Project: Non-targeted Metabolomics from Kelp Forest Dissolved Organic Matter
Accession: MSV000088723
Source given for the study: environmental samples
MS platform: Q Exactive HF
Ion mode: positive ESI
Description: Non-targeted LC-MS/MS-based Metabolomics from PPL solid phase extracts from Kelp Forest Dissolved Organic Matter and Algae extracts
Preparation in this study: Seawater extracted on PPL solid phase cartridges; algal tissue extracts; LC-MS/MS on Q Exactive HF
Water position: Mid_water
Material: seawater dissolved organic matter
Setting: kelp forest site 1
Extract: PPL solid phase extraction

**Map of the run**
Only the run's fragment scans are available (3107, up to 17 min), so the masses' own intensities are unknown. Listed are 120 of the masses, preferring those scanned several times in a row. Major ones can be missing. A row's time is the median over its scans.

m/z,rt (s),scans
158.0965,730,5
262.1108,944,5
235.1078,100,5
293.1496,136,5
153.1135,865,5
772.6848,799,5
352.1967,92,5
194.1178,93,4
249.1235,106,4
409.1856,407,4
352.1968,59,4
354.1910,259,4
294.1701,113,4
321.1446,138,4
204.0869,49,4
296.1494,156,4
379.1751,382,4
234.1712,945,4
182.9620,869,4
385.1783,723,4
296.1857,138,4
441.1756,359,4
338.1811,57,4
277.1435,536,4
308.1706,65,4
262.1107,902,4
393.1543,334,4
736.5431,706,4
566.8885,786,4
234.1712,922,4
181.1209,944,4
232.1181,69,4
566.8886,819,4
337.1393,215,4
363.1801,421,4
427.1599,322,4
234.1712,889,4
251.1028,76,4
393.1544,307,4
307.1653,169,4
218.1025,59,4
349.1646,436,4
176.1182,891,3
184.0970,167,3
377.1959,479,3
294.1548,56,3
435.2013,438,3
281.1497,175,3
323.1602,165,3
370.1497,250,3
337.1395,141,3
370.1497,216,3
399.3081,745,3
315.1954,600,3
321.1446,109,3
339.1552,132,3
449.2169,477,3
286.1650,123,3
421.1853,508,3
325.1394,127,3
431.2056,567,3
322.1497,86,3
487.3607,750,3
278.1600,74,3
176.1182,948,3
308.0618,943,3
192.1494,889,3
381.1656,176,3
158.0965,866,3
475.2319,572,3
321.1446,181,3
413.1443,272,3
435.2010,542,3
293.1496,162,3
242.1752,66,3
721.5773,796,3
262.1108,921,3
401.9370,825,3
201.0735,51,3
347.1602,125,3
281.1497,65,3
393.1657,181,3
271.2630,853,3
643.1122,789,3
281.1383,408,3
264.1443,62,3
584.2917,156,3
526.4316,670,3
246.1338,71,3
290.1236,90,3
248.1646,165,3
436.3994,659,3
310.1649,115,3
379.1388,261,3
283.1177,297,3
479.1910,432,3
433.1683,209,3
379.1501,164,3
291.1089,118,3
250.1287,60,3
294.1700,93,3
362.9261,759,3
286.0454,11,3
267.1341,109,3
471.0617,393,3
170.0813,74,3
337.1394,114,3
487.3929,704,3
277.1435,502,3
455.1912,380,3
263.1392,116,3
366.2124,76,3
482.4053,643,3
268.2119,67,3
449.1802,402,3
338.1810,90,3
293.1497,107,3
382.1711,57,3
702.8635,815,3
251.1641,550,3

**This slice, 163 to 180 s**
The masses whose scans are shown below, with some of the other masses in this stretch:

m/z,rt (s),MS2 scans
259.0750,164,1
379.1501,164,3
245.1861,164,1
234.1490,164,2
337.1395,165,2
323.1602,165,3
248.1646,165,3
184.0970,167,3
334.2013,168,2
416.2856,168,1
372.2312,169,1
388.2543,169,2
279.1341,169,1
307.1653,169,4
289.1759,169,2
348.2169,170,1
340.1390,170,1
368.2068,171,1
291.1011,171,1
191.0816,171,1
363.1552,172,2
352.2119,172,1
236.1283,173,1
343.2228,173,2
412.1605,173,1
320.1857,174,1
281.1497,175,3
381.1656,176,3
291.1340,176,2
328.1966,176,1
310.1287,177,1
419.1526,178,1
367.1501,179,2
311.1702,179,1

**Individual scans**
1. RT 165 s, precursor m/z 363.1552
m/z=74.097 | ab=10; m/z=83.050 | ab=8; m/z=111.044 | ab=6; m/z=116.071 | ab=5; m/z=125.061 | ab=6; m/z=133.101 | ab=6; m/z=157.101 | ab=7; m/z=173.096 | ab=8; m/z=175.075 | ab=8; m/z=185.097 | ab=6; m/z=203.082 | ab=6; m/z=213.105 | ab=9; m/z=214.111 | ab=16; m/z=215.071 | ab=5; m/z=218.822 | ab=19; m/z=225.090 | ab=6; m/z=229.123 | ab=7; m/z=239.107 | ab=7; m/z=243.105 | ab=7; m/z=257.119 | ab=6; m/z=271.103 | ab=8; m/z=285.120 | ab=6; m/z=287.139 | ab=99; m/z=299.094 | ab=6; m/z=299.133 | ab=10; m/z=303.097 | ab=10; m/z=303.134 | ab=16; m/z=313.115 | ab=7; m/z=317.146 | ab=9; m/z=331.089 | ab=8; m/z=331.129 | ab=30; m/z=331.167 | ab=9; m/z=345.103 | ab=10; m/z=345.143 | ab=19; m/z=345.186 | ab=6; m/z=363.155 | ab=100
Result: C18H23N2O6+; most likely C18H22N2O6 as [M+H]+. No structure assigned. Estimated probability 0.84.
Fragment ions:
m/z 74.097 C4H12N+
m/z 83.050 C5H7O+
m/z 111.044 C6H7O2+
m/z 116.071 C5H10NO2+
m/z 125.061 C7H9O2+
m/z 133.101 C10H13+
m/z 157.101 C12H13+
m/z 173.096 C12H13O+
m/z 175.075 C11H11O2+
m/z 185.097 C13H13O+
m/z 203.082 C11H11N2O2+
m/z 214.111 C13H14N2O+•
m/z 215.071 C13H11O3+
m/z 229.123 C15H17O2+
m/z 239.107 C16H15O2+
m/z 287.139 C16H19N2O3+
m/z 303.134 C16H19N2O4+
m/z 331.129 C17H19N2O5+
m/z 363.155 C18H23N2O6+ precursor

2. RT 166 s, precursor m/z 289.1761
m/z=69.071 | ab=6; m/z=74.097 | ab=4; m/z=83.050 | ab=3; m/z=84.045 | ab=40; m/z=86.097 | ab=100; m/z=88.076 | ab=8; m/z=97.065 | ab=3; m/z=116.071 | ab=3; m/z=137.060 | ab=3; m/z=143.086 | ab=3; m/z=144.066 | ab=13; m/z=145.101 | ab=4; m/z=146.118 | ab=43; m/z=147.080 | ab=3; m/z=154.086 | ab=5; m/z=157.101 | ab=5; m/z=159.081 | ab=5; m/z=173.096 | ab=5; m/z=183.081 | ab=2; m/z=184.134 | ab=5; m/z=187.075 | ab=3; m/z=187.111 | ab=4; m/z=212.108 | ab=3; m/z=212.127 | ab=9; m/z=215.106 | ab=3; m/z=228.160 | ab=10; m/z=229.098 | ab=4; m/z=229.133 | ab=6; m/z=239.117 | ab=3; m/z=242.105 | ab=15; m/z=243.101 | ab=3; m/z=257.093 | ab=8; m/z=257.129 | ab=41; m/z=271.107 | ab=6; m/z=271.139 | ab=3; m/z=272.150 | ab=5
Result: C13H25N2O5+; most likely C13H24N2O5 as [M+H]+. No structure assigned. Estimated probability 0.88.
Fragment ions:
m/z 69.071 C5H9+
m/z 74.097 C4H12N+
m/z 84.045 C4H6NO+
m/z 86.097 C5H12N+
m/z 88.076 C4H10NO+
m/z 144.066 C6H10NO3+
m/z 145.101 C11H13+
m/z 146.118 C7H16NO2+
m/z 154.086 C8H12NO2+
m/z 157.101 C12H13+
m/z 159.081 C11H11O+
m/z 173.096 C12H13O+
m/z 184.134 C10H18NO2+
m/z 228.160 C12H22NO3+
m/z 272.150 C13H22NO5+

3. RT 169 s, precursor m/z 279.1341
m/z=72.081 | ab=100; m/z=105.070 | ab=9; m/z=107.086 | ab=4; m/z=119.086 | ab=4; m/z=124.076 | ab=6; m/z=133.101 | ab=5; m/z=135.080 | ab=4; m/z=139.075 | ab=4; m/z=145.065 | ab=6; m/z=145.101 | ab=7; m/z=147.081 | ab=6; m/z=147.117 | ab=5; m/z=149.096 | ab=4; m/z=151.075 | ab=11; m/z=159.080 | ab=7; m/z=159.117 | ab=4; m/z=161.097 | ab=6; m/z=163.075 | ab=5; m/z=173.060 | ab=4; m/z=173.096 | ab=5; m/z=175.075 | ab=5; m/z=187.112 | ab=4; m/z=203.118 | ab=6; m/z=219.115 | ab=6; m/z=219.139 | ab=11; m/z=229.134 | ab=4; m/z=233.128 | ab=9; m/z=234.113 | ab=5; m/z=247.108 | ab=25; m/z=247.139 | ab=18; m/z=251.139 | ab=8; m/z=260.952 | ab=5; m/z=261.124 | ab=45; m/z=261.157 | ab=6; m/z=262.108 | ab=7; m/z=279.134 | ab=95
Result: Tentative composition C14H19N2O4+. This scan alone may not settle the call. Estimated probability 0.80.
Fragment ions:
m/z 72.081 C4H10N+
m/z 105.070 C8H9+
m/z 107.086 C8H11+
m/z 119.086 C9H11+
m/z 124.076 C7H10NO+
m/z 133.101 C10H13+
m/z 135.080 C9H11O+
m/z 139.075 C8H11O2+
m/z 145.065 C10H9O+
m/z 145.101 C11H13+
m/z 147.081 C10H11O+
m/z 147.117 C11H15+
m/z 149.096 C10H13O+
m/z 151.075 C9H11O2+
m/z 159.080 C11H11O+
m/z 159.117 C12H15+
m/z 161.097 C11H13O+
m/z 163.075 C10H11O2+
m/z 173.060 C11H9O2+
m/z 173.096 C12H13O+
m/z 175.075 C11H11O2+
m/z 187.112 C13H15O+
m/z 203.118 C12H15N2O+
m/z 234.113 C13H16NO3+
m/z 247.108 C13H15N2O3+
m/z 251.139 C13H19N2O3+
m/z 261.124 C14H17N2O3+
m/z 262.108 C14H16NO4+
m/z 279.134 C14H19N2O4+ precursor

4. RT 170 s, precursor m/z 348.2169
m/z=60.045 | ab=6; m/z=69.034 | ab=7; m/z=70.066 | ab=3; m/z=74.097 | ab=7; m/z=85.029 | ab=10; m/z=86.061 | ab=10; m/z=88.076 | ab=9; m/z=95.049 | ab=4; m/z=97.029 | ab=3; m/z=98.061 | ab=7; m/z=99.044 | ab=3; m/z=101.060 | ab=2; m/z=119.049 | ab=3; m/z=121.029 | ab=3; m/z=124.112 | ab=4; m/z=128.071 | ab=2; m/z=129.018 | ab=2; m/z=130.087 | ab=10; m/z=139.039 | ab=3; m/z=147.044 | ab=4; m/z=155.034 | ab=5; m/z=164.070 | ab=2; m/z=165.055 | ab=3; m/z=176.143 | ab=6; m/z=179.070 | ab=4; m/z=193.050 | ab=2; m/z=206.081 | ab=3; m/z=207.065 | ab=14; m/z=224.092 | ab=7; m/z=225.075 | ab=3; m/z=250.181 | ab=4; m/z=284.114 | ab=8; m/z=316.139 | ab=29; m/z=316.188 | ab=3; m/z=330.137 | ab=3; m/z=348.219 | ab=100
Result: C20H30NO4+; most likely C20H29NO4 as [M+H]+. No structure assigned. Estimated probability 0.73.
Fragment ions:
m/z 60.045 C2H6NO+
m/z 69.034 C4H5O+
m/z 70.066 C4H8N+
m/z 74.097 C4H12N+
m/z 85.029 C4H5O2+
m/z 86.061 C4H8NO+
m/z 88.076 C4H10NO+
m/z 95.049 C6H7O+
m/z 97.029 C5H5O2+
m/z 98.061 C5H8NO+
m/z 99.044 C5H7O2+
m/z 101.060 C5H9O2+
m/z 119.049 C8H7O+
m/z 121.029 C7H5O2+
m/z 124.112 C8H14N+
m/z 128.071 C6H10NO2+
m/z 129.018 C5H5O4+
m/z 130.087 C6H12NO2+
m/z 139.039 C7H7O3+
m/z 147.044 C9H7O2+
m/z 155.034 C7H7O4+
m/z 164.070 C9H10NO2+
m/z 165.055 C9H9O3+
m/z 176.143 C12H18N+
m/z 179.070 C10H11O3+
m/z 193.050 C10H9O4+
m/z 206.081 C11H12NO3+
m/z 207.065 C11H11O4+
m/z 224.092 C11H14NO4+
m/z 250.181 C15H24NO2+
m/z 348.219 C20H30NO4+ precursor

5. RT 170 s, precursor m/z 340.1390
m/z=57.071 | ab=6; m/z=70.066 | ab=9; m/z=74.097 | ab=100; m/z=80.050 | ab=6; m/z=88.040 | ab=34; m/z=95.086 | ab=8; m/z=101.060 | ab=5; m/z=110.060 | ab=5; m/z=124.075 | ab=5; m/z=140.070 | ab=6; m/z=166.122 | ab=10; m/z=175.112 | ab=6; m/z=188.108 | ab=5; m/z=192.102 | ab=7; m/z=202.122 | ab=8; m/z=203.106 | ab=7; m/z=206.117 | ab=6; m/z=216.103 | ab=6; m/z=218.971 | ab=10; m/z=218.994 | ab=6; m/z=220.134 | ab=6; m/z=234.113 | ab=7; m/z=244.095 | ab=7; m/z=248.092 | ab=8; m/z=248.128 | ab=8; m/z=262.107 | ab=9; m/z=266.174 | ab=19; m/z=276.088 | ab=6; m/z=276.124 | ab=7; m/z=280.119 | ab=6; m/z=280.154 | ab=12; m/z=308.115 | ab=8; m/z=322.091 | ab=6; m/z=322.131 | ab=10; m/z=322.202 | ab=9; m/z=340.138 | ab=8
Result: Tentative composition C16H22NO7+. Estimated probability 0.87.
Fragment ions:
m/z 57.071 C4H9+
m/z 70.066 C4H8N+
m/z 74.097 C4H12N+
m/z 80.050 C5H6N+
m/z 88.040 C3H6NO2+
m/z 95.086 C7H11+
m/z 101.060 C5H9O2+
m/z 110.060 C6H8NO+
m/z 124.075 C7H10NO+
m/z 140.070 C7H10NO2+
m/z 166.122 C10H16NO+
m/z 175.112 C12H15O+
m/z 188.108 C12H14NO+
m/z 192.102 C11H14NO2+
m/z 202.122 C13H16NO+
m/z 206.117 C12H16NO2+
m/z 216.103 C13H14NO2+
m/z 220.134 C13H18NO2+
m/z 234.113 C13H16NO3+
m/z 248.092 C13H14NO4+
m/z 248.128 C14H18NO3+
m/z 262.107 C14H16NO4+
m/z 276.088 C14H14NO5+
m/z 276.124 C15H18NO4+
m/z 280.119 C14H18NO5+
m/z 340.138 C16H22NO7+ precursor

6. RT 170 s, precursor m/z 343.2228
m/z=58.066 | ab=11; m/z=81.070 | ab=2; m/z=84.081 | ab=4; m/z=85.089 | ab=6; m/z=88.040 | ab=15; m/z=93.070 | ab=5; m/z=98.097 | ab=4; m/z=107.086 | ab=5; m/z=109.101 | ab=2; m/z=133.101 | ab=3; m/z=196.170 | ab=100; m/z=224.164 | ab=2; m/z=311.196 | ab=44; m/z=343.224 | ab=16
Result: Ion formula C17H31N2O5+; adduct and structure open. Another ion of the same compound would help confirm this. Estimated probability 0.98.
Fragment ions:
m/z 58.066 C3H8N+
m/z 84.081 C5H10N+
m/z 88.040 C3H6NO2+
m/z 93.070 C7H9+
m/z 107.086 C8H11+
m/z 196.170 C12H22NO+
m/z 311.196 C16H27N2O4+
m/z 343.224 C17H31N2O5+ precursor

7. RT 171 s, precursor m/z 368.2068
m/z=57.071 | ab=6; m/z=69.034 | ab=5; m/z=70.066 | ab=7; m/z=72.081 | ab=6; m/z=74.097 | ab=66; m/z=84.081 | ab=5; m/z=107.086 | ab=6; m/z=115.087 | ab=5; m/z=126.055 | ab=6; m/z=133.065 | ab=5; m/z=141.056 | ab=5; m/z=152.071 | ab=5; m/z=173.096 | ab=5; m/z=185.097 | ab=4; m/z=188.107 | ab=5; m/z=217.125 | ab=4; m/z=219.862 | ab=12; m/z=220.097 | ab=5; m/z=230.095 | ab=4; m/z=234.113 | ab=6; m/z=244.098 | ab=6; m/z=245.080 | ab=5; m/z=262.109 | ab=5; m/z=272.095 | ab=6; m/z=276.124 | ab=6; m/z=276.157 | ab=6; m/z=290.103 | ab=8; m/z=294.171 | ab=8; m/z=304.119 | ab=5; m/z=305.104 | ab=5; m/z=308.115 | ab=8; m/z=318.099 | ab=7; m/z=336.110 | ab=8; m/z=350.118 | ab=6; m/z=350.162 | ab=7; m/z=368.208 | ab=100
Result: Tentative composition C19H30NO6+. Estimated probability 0.57.
Fragment ions:
m/z 57.071 C4H9+
m/z 69.034 C4H5O+
m/z 70.066 C4H8N+
m/z 72.081 C4H10N+
m/z 74.097 C4H12N+
m/z 84.081 C5H10N+
m/z 107.086 C8H11+
m/z 126.055 C6H8NO2+
m/z 133.065 C9H9O+
m/z 152.071 C8H10NO2+
m/z 173.096 C12H13O+
m/z 185.097 C13H13O+
m/z 188.107 C12H14NO+
m/z 220.097 C12H14NO3+
m/z 234.113 C13H16NO3+
m/z 294.171 C16H24NO4+
m/z 368.208 C19H30NO6+ precursor

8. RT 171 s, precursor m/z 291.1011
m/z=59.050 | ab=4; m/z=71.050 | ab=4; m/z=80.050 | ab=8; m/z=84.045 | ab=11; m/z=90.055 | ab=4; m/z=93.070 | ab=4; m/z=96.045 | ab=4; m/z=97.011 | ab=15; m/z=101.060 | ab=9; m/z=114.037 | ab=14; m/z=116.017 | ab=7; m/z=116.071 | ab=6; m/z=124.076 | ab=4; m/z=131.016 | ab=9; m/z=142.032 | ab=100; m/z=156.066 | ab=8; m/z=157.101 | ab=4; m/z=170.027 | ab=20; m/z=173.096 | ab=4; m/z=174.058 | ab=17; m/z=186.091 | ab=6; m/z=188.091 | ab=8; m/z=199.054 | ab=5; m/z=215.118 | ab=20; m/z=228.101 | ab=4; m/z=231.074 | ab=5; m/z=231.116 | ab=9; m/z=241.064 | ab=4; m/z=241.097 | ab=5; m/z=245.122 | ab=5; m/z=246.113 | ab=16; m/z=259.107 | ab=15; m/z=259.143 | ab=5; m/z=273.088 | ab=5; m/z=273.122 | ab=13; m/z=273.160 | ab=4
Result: Ion formula C11H19N2O5S+; adduct and structure open. Estimated probability 0.98. Likely class: Carboxylic acids and derivatives.
Fragment ions:
m/z 59.050 C3H7O+
m/z 80.050 C5H6N+
m/z 84.045 C4H6NO+
m/z 90.055 C3H8NO2+
m/z 93.070 C7H9+
m/z 97.011 C5H5S+
m/z 101.060 C5H9O2+
m/z 114.037 C5H8NS+
m/z 116.017 C4H6NOS+
m/z 116.071 C5H10NO2+
m/z 124.076 C7H10NO+
m/z 131.016 C5H7O2S+
m/z 142.032 C6H8NOS+
m/z 156.066 C7H10NO3+
m/z 170.027 C7H8NO2S+
m/z 174.058 C7H12NO2S+
m/z 188.091 C8H14NO4+
m/z 199.054 C8H11N2O2S+
m/z 241.064 C10H13N2O3S+

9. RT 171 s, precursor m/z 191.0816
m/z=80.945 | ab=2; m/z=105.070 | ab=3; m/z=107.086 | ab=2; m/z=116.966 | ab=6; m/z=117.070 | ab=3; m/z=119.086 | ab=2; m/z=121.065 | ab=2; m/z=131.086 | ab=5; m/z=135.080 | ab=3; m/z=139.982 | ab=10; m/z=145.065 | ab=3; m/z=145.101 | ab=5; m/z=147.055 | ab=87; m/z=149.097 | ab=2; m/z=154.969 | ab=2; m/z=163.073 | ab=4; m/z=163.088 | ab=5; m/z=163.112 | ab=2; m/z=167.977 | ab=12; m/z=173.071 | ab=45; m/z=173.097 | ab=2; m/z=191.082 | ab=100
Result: C10H11N2O2+; most likely C10H10N2O2 as [M+H]+. No structure assigned. Estimated probability 0.88.
Fragment ions:
m/z 147.055 C8H7N2O+
m/z 173.071 C10H9N2O+
m/z 191.082 C10H11N2O2+ precursor
Structure candidates for C10H10N2O2 [M+H]+, most likely first:
3-(2-Hydroxyethyl)quinazolin-4(3H)-one, O=c1c2ccccc2ncn1CCO, p=0.10
2-[(1S)-1-hydroxyethyl]-1H-quinazolin-4-one, CC(O)c1nc(O)c2ccccc2n1, p=0.05
other, p=0.85

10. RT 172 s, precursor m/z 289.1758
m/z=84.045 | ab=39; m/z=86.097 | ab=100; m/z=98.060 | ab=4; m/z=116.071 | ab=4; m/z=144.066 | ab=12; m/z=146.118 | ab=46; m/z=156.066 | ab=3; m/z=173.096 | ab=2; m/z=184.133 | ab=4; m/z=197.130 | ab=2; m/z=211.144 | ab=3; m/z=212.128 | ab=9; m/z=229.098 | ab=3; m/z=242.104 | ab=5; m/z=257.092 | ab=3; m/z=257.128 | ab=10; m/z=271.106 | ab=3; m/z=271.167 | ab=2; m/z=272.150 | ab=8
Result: C13H25N2O5+; most likely C13H24N2O5 as [M+H]+. No structure assigned. Estimated probability 0.97.
Fragment ions:
m/z 84.045 C4H6NO+
m/z 86.097 C5H12N+
m/z 116.071 C5H10NO2+
m/z 144.066 C6H10NO3+
m/z 146.118 C7H16NO2+
m/z 184.133 C10H18NO2+
m/z 212.128 C11H18NO3+
m/z 272.150 C13H22NO5+
Structure candidates for C13H24N2O5 [M+H]+, most likely first:
COC(=O)C(N)CCC(=O)NC(CC(C)C)C(=O)OC (in silico), p=0.13
other, p=0.87

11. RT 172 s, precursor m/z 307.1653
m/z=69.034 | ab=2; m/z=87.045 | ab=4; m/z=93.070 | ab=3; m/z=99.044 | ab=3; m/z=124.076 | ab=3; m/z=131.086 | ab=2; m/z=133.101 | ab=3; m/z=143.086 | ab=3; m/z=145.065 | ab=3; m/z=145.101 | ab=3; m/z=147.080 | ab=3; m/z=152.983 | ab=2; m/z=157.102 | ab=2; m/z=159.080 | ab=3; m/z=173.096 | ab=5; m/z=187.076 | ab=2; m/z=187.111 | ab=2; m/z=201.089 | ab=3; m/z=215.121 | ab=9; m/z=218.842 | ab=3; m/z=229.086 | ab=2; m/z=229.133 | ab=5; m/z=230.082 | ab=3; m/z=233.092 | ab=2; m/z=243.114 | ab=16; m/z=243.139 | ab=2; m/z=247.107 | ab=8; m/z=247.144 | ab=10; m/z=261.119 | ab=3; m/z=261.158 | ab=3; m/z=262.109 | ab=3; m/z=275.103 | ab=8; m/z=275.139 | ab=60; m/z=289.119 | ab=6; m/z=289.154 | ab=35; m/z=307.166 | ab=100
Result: Ion formula C16H23N2O4+; adduct and structure open. Estimated probability 0.99.
Fragment ions:
m/z 87.045 C4H7O2+
m/z 93.070 C7H9+
m/z 99.044 C5H7O2+
m/z 124.076 C7H10NO+
m/z 133.101 C10H13+
m/z 143.086 C11H11+
m/z 145.065 C10H9O+
m/z 145.101 C11H13+
m/z 147.080 C10H11O+
m/z 159.080 C11H11O+
m/z 173.096 C12H13O+
m/z 229.133 C14H17N2O+
m/z 230.082 C13H12NO3+
m/z 233.092 C12H13N2O3+
m/z 243.114 C14H15N2O2+
m/z 247.107 C13H15N2O3+
m/z 247.144 C14H19N2O2+
m/z 262.109 C14H16NO4+
m/z 275.139 C15H19N2O3+
m/z 289.154 C16H21N2O3+
m/z 307.166 C16H23N2O4+ precursor

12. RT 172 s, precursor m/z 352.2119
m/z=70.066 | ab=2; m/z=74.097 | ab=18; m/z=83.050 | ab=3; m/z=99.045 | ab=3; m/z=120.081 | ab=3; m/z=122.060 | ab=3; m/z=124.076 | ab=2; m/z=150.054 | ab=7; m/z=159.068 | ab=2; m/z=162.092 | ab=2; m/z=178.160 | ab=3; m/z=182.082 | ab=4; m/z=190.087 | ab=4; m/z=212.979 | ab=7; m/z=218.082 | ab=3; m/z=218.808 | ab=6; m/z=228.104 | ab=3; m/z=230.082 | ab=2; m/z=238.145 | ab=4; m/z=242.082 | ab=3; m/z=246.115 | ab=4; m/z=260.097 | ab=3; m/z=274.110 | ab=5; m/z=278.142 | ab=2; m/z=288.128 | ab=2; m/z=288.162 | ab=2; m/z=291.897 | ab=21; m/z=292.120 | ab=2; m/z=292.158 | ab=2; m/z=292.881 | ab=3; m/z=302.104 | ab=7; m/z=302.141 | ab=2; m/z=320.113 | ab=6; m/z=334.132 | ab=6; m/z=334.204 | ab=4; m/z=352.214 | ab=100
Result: Tentative composition C19H30NO5+.

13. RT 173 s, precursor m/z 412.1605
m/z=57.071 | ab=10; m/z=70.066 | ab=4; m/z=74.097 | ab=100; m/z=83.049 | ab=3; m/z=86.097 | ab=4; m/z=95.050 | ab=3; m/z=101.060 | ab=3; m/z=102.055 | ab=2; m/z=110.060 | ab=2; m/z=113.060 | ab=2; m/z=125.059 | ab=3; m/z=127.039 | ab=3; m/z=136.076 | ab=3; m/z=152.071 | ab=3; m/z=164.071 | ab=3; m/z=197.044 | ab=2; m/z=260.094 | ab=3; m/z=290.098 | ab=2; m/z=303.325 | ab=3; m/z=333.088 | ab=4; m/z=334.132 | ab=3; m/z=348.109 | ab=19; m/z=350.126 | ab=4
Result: Tentative composition C19H26NO9+. Another ion of the same compound would help confirm this. Estimated probability 0.78.
Fragment ions:
m/z 57.071 C4H9+
m/z 74.097 C4H12N+
m/z 86.097 C5H12N+
m/z 348.109 C17H18NO7+

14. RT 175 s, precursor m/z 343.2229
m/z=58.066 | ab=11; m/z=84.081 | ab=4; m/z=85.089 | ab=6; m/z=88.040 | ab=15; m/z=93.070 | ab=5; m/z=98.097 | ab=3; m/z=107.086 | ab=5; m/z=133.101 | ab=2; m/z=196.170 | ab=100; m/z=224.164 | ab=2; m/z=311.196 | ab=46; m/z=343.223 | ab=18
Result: Tentative composition C17H31N2O5+. Another ion of the same compound would help confirm this. Estimated probability 0.82.
Fragment ions:
m/z 58.066 C3H8N+
m/z 88.040 C3H6NO2+
m/z 93.070 C7H9+
m/z 107.086 C8H11+
m/z 196.170 C12H22NO+
m/z 311.196 C16H27N2O4+
m/z 343.223 C17H31N2O5+ precursor

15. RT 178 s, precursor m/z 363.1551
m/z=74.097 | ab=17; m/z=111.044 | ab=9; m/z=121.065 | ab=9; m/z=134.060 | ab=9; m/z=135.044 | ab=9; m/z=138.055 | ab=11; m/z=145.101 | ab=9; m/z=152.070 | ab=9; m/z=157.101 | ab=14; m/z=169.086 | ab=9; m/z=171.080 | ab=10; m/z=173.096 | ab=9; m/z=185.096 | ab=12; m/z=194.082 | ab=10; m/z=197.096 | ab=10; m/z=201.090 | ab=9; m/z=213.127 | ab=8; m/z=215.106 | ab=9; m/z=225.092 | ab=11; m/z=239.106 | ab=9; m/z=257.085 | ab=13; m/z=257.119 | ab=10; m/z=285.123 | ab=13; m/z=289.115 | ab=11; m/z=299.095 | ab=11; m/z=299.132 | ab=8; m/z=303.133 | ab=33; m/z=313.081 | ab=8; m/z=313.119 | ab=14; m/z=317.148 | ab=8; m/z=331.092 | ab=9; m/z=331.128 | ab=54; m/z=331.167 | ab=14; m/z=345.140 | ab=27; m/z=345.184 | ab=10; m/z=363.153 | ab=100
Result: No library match. No formula scored well. Losses from the precursor: C2H4O2 to 303.133. Fragments with one fitting formula: 173.096 C12H13O+, 157.101 C12H13+, 145.101 C11H13+, 138.055 C7H8NO2+, 121.065 C8H9O+, 111.044 C6H7O2+, 74.097 C4H12N+.

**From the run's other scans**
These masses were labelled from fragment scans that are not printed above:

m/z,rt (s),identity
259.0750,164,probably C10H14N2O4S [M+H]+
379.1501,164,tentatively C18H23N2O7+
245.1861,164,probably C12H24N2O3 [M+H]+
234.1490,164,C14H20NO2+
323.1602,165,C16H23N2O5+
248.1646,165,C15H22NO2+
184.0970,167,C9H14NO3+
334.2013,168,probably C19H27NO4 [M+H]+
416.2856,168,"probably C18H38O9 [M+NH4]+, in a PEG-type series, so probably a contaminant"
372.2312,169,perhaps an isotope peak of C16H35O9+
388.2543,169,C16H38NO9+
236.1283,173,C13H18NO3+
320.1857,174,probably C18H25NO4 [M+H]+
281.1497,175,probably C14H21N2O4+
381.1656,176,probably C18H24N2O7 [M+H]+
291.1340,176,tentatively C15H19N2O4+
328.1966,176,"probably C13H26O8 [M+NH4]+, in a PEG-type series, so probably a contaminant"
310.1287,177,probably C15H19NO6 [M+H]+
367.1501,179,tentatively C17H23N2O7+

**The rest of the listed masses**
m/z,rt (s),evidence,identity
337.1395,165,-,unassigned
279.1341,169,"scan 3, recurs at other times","tentatively C14H19N2O4+ (perhaps background, or a peak's tail)"
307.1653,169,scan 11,C16H23N2O4+
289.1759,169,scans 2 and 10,probably C13H24N2O5 [M+H]+
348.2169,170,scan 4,probably C20H29NO4 [M+H]+
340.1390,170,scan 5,tentatively C16H22NO7+
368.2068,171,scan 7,tentatively C19H30NO6+
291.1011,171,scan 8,C11H19N2O5S+
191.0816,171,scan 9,probably C10H10N2O2 [M+H]+
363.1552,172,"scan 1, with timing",probably [M+H-H2O]+ of the molecule that gives 381.1656 (C18H24N2O7)
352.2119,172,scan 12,tentatively C19H30NO5+
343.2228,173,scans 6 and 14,probably C17H31N2O5+
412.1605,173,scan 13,tentatively C19H26NO9+
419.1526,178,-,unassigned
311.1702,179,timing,"probably [M+H]+ of the molecule that gives 328.1966 (C13H26O8), in a PEG-type series, so probably a contaminant"

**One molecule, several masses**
- At 176 s, 2 masses probably come from one molecule, C18H24N2O7: 381.1656 [M+H]+ and 363.1552 [M+H-H2O]+.
- At 176 s, 2 masses probably come from one molecule, C13H26O8, in a PEG-type series, so probably a contaminant: 328.1966 [M+NH4]+ and 311.1702 [M+H]+.